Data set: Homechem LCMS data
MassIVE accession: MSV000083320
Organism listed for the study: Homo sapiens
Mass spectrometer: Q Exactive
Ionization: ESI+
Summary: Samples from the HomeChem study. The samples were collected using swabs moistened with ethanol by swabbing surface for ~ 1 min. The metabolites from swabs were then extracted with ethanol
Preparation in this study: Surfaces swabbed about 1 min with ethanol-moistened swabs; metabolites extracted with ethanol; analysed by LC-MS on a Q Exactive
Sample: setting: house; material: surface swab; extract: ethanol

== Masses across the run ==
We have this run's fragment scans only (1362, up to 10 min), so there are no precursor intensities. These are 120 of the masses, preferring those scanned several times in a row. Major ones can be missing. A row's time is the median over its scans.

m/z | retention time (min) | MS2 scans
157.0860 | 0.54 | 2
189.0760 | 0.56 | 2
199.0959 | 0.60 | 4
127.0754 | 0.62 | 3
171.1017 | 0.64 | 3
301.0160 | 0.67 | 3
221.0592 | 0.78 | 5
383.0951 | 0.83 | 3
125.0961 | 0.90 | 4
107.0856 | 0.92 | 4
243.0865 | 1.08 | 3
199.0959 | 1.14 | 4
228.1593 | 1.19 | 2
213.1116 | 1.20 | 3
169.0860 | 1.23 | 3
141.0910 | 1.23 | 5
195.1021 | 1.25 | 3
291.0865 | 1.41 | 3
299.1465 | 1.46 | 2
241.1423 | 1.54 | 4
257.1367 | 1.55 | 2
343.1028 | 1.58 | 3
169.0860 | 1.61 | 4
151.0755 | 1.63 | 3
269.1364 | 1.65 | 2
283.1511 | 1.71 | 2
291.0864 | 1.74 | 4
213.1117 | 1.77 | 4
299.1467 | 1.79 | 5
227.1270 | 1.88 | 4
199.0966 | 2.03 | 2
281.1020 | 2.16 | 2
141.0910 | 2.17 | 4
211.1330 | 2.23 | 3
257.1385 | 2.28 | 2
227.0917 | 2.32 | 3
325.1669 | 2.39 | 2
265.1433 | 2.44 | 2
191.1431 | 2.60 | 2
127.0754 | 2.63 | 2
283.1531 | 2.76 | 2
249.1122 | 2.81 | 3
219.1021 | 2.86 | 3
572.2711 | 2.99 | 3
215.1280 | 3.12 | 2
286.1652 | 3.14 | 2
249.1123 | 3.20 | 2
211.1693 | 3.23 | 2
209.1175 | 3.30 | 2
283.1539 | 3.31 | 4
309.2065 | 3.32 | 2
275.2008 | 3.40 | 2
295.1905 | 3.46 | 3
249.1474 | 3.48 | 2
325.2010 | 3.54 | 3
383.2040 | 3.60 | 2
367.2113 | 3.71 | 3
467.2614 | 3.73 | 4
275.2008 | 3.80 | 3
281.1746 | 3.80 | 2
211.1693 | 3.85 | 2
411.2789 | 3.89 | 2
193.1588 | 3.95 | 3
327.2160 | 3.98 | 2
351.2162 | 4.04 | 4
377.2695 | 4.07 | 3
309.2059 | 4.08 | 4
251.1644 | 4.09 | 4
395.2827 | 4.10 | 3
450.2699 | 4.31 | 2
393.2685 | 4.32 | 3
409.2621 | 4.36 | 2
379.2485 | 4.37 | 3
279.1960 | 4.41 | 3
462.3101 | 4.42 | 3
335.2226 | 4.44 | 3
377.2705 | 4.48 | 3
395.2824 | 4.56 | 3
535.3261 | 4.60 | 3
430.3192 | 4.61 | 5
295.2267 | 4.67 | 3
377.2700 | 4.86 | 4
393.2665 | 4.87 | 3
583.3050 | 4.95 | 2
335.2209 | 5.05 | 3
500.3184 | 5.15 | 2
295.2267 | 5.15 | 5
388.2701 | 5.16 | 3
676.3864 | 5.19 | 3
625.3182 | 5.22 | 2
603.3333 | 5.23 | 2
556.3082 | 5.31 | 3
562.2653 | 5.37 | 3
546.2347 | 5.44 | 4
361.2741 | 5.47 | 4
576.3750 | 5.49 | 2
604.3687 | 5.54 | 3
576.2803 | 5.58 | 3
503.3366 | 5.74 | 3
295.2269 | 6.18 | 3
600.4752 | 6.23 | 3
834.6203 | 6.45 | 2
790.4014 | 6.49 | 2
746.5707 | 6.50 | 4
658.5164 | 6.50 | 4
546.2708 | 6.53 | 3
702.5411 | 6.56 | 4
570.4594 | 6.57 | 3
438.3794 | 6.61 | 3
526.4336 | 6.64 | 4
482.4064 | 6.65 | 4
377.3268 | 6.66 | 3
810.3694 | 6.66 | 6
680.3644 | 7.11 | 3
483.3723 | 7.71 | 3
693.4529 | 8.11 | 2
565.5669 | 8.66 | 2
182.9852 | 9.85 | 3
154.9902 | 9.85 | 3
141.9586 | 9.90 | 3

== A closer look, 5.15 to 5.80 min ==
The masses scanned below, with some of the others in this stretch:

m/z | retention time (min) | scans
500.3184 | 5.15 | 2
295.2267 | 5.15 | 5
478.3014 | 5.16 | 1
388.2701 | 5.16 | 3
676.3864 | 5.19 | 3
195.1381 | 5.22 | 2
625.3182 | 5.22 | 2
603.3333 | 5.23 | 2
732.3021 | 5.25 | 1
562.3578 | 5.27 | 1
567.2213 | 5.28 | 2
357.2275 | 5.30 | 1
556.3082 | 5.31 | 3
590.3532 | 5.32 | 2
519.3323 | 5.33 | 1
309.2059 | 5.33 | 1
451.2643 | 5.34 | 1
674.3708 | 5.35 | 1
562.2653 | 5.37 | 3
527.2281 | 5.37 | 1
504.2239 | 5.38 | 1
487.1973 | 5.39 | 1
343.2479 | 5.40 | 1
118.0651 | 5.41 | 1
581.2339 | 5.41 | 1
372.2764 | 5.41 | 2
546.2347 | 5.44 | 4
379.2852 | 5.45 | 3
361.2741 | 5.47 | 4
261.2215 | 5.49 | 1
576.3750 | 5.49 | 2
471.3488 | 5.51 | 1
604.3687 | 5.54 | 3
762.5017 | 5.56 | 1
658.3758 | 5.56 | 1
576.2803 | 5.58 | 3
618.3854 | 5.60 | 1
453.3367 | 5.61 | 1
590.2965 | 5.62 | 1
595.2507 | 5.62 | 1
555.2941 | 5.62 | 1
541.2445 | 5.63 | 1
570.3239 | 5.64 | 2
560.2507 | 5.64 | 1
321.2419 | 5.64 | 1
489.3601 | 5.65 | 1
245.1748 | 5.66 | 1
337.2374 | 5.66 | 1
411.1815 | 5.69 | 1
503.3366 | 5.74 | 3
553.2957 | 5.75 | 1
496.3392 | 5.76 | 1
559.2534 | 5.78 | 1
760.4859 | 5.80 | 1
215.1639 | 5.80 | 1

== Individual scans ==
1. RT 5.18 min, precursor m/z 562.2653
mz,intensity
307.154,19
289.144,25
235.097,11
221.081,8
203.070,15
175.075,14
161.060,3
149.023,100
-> C29H40NO10+; most likely C29H36O10 as [M+NH4]+. No structure assigned. (p = 0.92).
Assigned peaks: 307.154 = C17H23O5+ | 289.144 = C17H21O4+ | 235.097 = C13H15O4+ | 221.081 = C12H13O4+ | 203.070 = C12H11O3+ | 175.075 = C11H11O2+ | 149.023 = C8H5O3+

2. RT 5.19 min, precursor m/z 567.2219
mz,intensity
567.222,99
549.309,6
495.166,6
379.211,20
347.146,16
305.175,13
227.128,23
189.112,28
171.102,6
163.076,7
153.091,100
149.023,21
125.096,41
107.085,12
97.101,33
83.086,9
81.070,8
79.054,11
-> C29H36NaO10+; most likely C29H36O10 as [M+Na]+. No structure assigned. This ion alone may not settle the call. (p = 0.83).
Assigned peaks: 567.222 = C29H36NaO10+ precursor | 379.211 = C21H31O6+ (C8H5NaO4 lost) | 347.146 = C17H24NaO6+ | 305.175 = C18H25O4+ | 227.128 = C12H19O4+ | 189.112 = C9H17O4+ | 171.102 = C9H15O3+ | 163.076 = C10H11O2+ | 153.091 = C9H13O2+ | 149.023 = C8H5O3+ | 107.085 = C8H11+ | 97.101 = C7H13+ | 83.086 = C6H11+ | 81.070 = C6H9+ | 79.054 = C6H7+

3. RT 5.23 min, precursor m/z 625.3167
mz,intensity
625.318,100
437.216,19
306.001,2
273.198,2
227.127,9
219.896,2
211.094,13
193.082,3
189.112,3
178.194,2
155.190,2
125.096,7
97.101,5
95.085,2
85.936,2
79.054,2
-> Best ion formula, uncertain: C30H50NaO12+.
Assigned peaks: 625.318 = C30H50NaO12+ precursor | 437.216 = C21H34NaO8+ (C9H16O4 lost) | 227.127 = C12H19O4+ | 211.094 = C9H16NaO4+ | 189.112 = C9H17O4+ | 97.101 = C7H13+ | 95.085 = C7H11+ | 79.054 = C6H7+

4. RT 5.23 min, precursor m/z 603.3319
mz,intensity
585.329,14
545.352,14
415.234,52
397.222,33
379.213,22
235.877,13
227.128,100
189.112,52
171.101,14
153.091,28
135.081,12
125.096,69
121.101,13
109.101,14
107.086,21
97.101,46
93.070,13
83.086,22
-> Small ions: 109.101 C8H13+, 107.086 C8H11+, 97.101 C7H13+, 93.070 C7H9+, 83.086 C6H11+.

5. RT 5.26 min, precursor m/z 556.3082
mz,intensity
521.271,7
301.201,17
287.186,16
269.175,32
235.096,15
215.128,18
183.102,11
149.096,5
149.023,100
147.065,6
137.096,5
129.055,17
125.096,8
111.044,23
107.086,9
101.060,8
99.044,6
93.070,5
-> Small ions: 149.096 C10H13O+, 147.065 C6H11O4+, 137.096 C9H13O+, 129.055 C6H9O3+, 111.044 C6H7O2+, 107.086 C8H11+, 101.060 C5H9O2+, 99.044 C5H7O2+, 93.070 C7H9+.

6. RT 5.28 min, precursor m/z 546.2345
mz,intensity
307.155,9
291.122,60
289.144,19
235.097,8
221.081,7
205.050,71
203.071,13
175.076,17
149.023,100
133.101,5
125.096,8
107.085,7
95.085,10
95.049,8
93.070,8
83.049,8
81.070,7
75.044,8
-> Candidate ion formulas, none certain: C28H36NO10+, score 0.72; C29H40NO5S2+, score 0.18. The first would be C28H32O10 as [M+NH4]+. Under C28H36NO10+: assigned ions: 307.155 C17H23O5+, 291.122 C16H19O5+, 289.144 C17H21O4+, 235.097 C13H15O4+, 221.081 C12H13O4+, 205.050 C11H9O4+, 203.071 C12H11O3+, 175.076 C11H11O2+, 149.023 C8H5O3+, 133.101 C10H13+, 107.085 C8H11+, 95.085 C7H11+, 95.049 C6H7O+, 93.070 C7H9+, 83.049 C5H7O+, 81.070 C6H9+, 75.044 C3H7O2+.

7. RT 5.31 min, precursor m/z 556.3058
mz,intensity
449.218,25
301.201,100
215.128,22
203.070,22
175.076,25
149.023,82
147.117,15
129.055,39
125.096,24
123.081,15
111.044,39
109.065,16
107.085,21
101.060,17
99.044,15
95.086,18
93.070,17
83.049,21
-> Candidate ion formulas, none certain: C35H42NO5+, score 0.71. Under C35H42NO5+: assigned ions: 301.201 C16H29O5+, 215.128 C11H19O4+, 203.070 C12H11O3+, 175.076 C11H11O2+, 149.023 C8H5O3+, 147.117 C11H15+, 129.055 C6H9O3+, 111.044 C6H7O2+, 109.065 C7H9O+, 107.085 C8H11+, 101.060 C5H9O2+, 99.044 C5H7O2+, 95.086 C7H11+, 93.070 C7H9+, 83.049 C5H7O+.

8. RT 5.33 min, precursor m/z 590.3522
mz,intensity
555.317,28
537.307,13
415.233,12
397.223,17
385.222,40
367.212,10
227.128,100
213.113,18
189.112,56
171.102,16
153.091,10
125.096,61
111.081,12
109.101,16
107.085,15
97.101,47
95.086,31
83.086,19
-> Small ions: 171.102 C9H15O3+, 153.091 C9H13O2+, 111.081 C7H11O+, 109.101 C8H13+, 107.085 C8H11+, 97.101 C7H13+, 95.086 C7H11+, 83.086 C6H11+. Candidate ion formulas, none certain: C29H52NO11+, score 0.20.

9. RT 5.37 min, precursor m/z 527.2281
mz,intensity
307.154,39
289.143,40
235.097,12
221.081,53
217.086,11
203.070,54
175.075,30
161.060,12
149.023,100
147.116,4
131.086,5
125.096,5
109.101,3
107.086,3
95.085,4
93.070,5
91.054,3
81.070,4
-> Elutes with scan 1, and the two masses fit one molecule, C29H36O10, as [M+NH4]+ there and [M+H-H2O]+ here. That would make the ion C29H35O9+.
Assigned peaks: 307.154 = C17H23O5+ | 289.143 = C17H21O4+ | 235.097 = C13H15O4+ | 221.081 = C12H13O4+ | 217.086 = C13H13O3+ | 203.070 = C12H11O3+ | 175.075 = C11H11O2+ | 161.060 = C10H9O2+ | 149.023 = C8H5O3+ | 131.086 = C10H11+ | 93.070 = C7H9+ | 81.070 = C6H9+

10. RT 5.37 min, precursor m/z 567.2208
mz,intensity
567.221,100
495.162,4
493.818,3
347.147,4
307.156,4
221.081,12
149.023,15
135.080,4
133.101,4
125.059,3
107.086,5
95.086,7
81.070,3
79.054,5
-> Best ion formula, uncertain: C29H36NaO10+. (p = 0.79).
Assigned peaks: 567.221 = C29H36NaO10+ precursor | 495.162 = C25H28NaO9+ (C4H8O lost) | 347.147 = C17H24NaO6+ | 221.081 = C12H13O4+ | 149.023 = C8H5O3+ | 133.101 = C10H13+ | 125.059 = C7H9O2+ | 107.086 = C8H11+ | 95.086 = C7H11+ | 81.070 = C6H9+ | 79.054 = C6H7+

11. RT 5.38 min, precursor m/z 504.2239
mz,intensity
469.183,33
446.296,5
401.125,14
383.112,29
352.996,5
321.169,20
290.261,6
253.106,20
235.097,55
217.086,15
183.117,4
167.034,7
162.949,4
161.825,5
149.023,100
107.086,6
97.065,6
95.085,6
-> C26H34NO9+; most likely C26H30O9 as [M+NH4]+. No structure assigned. (p = 0.97).
Assigned peaks: 321.169 = C18H25O5+ (C8H9NO4 lost) | 253.106 = C13H17O5+ | 235.097 = C13H15O4+ | 217.086 = C13H13O3+ | 183.117 = C14H15+ | 167.034 = C8H7O4+ | 149.023 = C8H5O3+ | 107.086 = C8H11+ | 97.065 = C6H9O+ | 95.085 = C7H11+

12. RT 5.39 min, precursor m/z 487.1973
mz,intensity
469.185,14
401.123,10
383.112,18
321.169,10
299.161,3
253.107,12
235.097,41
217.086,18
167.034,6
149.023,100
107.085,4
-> Appears at about the same time as scan 11, and the two masses fit one molecule, C26H30O9, as [M+NH4]+ there and [M+H]+ here. The ion is then C26H31O9+.
Assigned peaks: 469.185 = C26H29O8+ (H2O lost) | 401.123 = C21H21O8+ (C5H10O lost) | 383.112 = C21H19O7+ (C5H12O2 lost) | 321.169 = C18H25O5+ (C8H6O4 lost) | 253.107 = C13H17O5+ | 235.097 = C13H15O4+ | 217.086 = C13H13O3+ | 167.034 = C8H7O4+ | 149.023 = C8H5O3+ | 107.085 = C8H11+

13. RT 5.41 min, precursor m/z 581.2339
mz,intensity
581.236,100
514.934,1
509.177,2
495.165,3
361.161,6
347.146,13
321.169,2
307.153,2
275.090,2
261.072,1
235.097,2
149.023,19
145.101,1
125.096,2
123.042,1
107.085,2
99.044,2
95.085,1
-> Small ions: 145.101 C11H13+, 107.085 C8H11+, 99.044 C5H7O2+, 95.085 C7H11+.

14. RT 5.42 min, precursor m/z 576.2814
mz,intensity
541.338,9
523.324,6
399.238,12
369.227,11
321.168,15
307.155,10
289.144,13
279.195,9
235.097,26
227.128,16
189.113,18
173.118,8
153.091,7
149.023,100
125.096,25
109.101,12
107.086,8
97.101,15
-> C30H42NO10+; most likely C30H38O10 as [M+NH4]+. No structure assigned. This scan alone may not settle the call. (p = 0.72).
Assigned peaks: 399.238 = C21H35O7+ (C9H7NO3 lost) | 369.227 = C20H33O6+ | 307.155 = C17H23O5+ | 289.144 = C17H21O4+ | 279.195 = C17H27O3+ | 235.097 = C13H15O4+ | 227.128 = C12H19O4+ | 189.113 = C9H17O4+ | 173.118 = C9H17O3+ | 153.091 = C9H13O2+ | 149.023 = C8H5O3+ | 109.101 = C8H13+ | 107.086 = C8H11+ | 97.101 = C7H13+

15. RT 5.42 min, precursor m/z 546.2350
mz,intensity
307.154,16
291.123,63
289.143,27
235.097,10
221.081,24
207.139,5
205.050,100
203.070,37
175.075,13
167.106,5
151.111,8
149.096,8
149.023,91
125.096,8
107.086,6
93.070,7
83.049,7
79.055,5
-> Small ions: 151.111 C10H15O+, 149.096 C10H13O+, 107.086 C8H11+, 93.070 C7H9+, 83.049 C5H7O+. Candidate ion formulas, none certain: C28H36NO10+, score 0.36.

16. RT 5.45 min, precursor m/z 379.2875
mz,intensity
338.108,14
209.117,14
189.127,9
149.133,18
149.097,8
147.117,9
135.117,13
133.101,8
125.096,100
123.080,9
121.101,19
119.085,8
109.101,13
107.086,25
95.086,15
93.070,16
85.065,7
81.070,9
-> Candidate ion formulas, none certain: C20H43O4S+, score 0.89. The first would be C20H42O4S as [M+H]+. Under C20H43O4S+: assigned ions: 149.133 C11H17+, 149.097 C10H13O+, 147.117 C11H15+, 135.117 C10H15+, 133.101 C10H13+, 119.085 C9H11+, 109.101 C8H13+, 107.086 C8H11+, 95.086 C7H11+, 93.070 C7H9+, 85.065 C5H9O+, 81.070 C6H9+.

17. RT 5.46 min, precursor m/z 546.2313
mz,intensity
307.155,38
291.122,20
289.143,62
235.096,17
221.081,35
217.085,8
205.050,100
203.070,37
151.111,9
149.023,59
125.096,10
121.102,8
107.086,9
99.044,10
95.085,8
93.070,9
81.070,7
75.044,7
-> Small ions: 107.086 C8H11+, 99.044 C5H7O2+, 95.085 C7H11+, 93.070 C7H9+, 81.070 C6H9+, 75.044 C3H7O2+. Candidate ion formulas, none certain: C21H41NO13P+, score 0.39; C26H37NNaO10+, score 0.16; C32H36NO5S+, score 0.12.

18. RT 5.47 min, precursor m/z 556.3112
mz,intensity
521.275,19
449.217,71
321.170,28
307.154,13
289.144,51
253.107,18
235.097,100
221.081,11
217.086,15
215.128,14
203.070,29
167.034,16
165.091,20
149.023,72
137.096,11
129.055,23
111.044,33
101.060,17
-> C28H46NO10+; most likely C28H42O10 as [M+NH4]+. No structure assigned. (p = 0.77).
Assigned peaks: 521.275 = C28H41O9+ (H2O + NH3 lost) | 321.170 = C18H25O5+ | 307.154 = C17H23O5+ | 289.144 = C17H21O4+ | 253.107 = C13H17O5+ | 235.097 = C13H15O4+ | 221.081 = C12H13O4+ | 217.086 = C13H13O3+ | 215.128 = C11H19O4+ | 203.070 = C12H11O3+ | 167.034 = C8H7O4+ | 165.091 = C10H13O2+ | 149.023 = C8H5O3+ | 137.096 = C9H13O+ | 129.055 = C6H9O3+ | 111.044 = C6H7O2+ | 101.060 = C5H9O2+

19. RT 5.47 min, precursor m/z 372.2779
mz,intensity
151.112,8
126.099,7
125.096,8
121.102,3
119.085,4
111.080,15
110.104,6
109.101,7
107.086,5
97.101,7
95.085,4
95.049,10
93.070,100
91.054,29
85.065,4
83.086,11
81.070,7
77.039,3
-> Small ions: 151.112 C10H15O+, 111.080 C7H11O+, 109.101 C8H13+, 97.101 C7H13+, 95.049 C6H7O+, 93.070 C7H9+, 91.054 C7H7+, 83.086 C6H11+, 81.070 C6H9+. Possible markers: 91.054 (benzyl or tropylium).

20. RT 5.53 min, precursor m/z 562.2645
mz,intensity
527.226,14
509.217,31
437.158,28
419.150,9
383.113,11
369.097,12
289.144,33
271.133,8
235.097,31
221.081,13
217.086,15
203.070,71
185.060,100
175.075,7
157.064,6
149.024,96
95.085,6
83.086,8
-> C29H40NO10+; most likely C29H36O10 as [M+NH4]+. No structure assigned. (p = 0.90).
Assigned peaks: 527.226 = C29H35O9+ (H2O + NH3 lost) | 509.217 = C29H33O8+ (2 H2O + NH3 lost) | 289.144 = C17H21O4+ | 271.133 = C17H19O3+ | 235.097 = C13H15O4+ | 221.081 = C12H13O4+ | 217.086 = C13H13O3+ | 203.070 = C12H11O3+ | 185.060 = C12H9O2+ | 175.075 = C11H11O2+ | 157.064 = C11H9O+ | 149.024 = C8H5O3+ | 95.085 = C7H11+ | 83.086 = C6H11+

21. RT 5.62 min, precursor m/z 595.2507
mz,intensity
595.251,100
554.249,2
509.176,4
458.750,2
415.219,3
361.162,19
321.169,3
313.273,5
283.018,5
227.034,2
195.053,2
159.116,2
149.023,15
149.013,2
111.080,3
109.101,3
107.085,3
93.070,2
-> C31H40NaO10+; most likely C31H40O10 as [M+Na]+. No structure assigned. This ion alone may not settle the call. (p = 0.73).
Assigned peaks: 595.251 = C31H40NaO10+ precursor | 554.249 = C29H39NaO9+• | 361.162 = C18H26NaO6+ | 321.169 = C18H25O5+ | 227.034 = C13H7O4+ | 159.116 = C12H15+ | 149.023 = C8H5O3+ | 111.080 = C7H11O+ | 109.101 = C8H13+ | 107.085 = C8H11+ | 93.070 = C7H9+

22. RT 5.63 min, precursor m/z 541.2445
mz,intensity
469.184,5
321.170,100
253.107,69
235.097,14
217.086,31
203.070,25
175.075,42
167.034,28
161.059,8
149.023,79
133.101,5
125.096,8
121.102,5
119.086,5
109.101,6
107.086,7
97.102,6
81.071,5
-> This mass peaks at the same time as that of scan 14, and the two masses fit one molecule, C30H38O10, as [M+NH4]+ there and [M+H-H2O]+ here. Going by this scan only: Candidate ion formulas, none certain: C30H37O9+, score 0.56. Under C30H37O9+: assigned product ions: 321.170 C18H25O5+, 253.107 C13H17O5+, 235.097 C13H15O4+, 217.086 C13H13O3+, 203.070 C12H11O3+, 175.075 C11H11O2+, 167.034 C8H7O4+, 161.059 C10H9O2+, 149.023 C8H5O3+, 133.101 C10H13+, 119.086 C9H11+, 109.101 C8H13+, 107.086 C8H11+, 97.102 C7H13+, 81.071 C6H9+.

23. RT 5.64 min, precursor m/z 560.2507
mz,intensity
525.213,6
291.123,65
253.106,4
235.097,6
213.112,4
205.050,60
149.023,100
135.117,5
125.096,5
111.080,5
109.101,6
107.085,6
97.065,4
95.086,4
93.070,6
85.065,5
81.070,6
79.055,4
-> Small ions: 111.080 C7H11O+, 109.101 C8H13+, 107.085 C8H11+, 93.070 C7H9+, 81.070 C6H9+. Candidate ion formulas, none certain: C29H38NO10+, score 0.27.

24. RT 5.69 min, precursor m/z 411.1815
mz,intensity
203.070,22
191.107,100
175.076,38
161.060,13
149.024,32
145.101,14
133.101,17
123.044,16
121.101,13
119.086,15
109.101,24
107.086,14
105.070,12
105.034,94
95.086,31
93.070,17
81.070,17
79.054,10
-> Small ions: 145.101 C11H13+, 133.101 C10H13+, 123.044 C7H7O2+, 119.086 C9H11+, 109.101 C8H13+, 107.086 C8H11+, 105.070 C8H9+, 95.086 C7H11+, 93.070 C7H9+, 81.070 C6H9+, 79.054 C6H7+. Candidate ion formulas, none certain: C25H23N4O2+, score 0.44; C24H27O6+, score 0.28.

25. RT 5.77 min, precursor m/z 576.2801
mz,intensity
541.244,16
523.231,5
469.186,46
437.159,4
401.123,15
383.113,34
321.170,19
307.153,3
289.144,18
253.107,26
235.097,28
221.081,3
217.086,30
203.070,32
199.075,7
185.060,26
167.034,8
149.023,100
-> Best ion formula, uncertain: C30H42NO10+. This scan alone may not settle the call. (p = 0.73).
Assigned peaks: 541.244 = C30H37O9+ (H2O + NH3 lost) | 523.231 = C30H35O8+ (2 H2O + NH3 lost) | 401.123 = C21H21O8+ (C9H21NO2 lost) | 321.170 = C18H25O5+ | 289.144 = C17H21O4+ | 253.107 = C13H17O5+ | 235.097 = C13H15O4+ | 217.086 = C13H13O3+ | 203.070 = C12H11O3+ | 199.075 = C13H11O2+ | 185.060 = C12H9O2+ | 167.034 = C8H7O4+ | 149.023 = C8H5O3+

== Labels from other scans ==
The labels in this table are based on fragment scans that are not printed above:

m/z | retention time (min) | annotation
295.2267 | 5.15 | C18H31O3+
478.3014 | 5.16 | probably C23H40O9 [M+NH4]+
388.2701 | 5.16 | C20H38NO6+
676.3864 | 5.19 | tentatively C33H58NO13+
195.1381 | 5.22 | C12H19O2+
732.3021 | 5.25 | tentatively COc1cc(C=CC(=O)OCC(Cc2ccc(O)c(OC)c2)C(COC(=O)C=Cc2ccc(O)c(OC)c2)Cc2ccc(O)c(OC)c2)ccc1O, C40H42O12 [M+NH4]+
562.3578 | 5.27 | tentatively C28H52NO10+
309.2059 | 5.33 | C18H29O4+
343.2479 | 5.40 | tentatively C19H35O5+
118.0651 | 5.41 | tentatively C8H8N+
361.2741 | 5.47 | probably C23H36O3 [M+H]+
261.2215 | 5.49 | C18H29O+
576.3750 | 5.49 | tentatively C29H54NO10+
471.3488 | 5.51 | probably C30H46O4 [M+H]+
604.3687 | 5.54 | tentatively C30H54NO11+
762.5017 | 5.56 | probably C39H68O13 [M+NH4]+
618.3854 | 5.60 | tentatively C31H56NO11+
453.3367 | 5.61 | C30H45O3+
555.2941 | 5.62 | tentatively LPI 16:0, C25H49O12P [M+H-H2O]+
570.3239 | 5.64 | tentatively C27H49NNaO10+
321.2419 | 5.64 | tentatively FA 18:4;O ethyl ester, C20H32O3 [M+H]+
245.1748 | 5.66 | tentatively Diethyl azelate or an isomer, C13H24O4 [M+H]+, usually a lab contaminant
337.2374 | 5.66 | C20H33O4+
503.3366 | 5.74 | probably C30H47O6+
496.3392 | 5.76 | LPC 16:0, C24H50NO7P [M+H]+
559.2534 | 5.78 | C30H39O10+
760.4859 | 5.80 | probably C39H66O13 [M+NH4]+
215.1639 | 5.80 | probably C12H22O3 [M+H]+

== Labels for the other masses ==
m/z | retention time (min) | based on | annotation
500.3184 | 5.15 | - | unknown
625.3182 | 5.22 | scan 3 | tentatively C30H50NaO12+
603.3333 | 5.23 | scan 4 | unknown
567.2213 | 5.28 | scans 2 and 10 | probably C29H36O10 [M+Na]+
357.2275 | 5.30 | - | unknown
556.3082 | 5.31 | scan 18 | probably C28H42O10 [M+NH4]+
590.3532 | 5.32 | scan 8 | unknown
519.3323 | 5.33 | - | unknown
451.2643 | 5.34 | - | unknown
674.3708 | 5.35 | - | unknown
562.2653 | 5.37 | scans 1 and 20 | probably C29H36O10 [M+NH4]+
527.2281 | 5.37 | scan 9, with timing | probably [M+H-H2O]+ of the molecule that gives 562.2653 (C29H36O10)
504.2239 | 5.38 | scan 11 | probably C26H30O9 [M+NH4]+
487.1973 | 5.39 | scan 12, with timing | probably [M+H]+ of the molecule that gives 504.2239 (C26H30O9)
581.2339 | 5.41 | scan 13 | unknown
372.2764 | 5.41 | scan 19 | unknown
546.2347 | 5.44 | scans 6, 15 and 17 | unknown
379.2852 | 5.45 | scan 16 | unknown
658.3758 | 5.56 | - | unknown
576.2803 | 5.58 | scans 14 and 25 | probably C30H38O10 [M+NH4]+
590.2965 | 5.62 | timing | probably [M+NH4]+ of the molecule that gives 595.2507 (C31H40O10)
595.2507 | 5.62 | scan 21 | probably C31H40O10 [M+Na]+
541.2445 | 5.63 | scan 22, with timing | probably [M+H-H2O]+ of the molecule that gives 576.2803 (C30H38O10)
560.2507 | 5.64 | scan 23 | unknown
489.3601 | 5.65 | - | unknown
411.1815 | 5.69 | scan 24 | unknown
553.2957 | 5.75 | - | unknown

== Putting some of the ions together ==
- At 5.37 min, 2 masses probably come from one molecule, C29H36O10: 562.2653 [M+NH4]+ and 527.2281 [M+H-H2O]+.
- At 5.38 min, 2 masses probably come from one molecule, C26H30O9: 504.2239 [M+NH4]+ and 487.1973 [M+H]+.
- At 5.58 min, 2 masses probably come from one molecule, C30H38O10: 576.2803 [M+NH4]+ and 541.2445 [M+H-H2O]+.
- At 5.62 min, 2 masses probably come from one molecule, C31H40O10: 595.2507 [M+Na]+ and 590.2965 [M+NH4]+.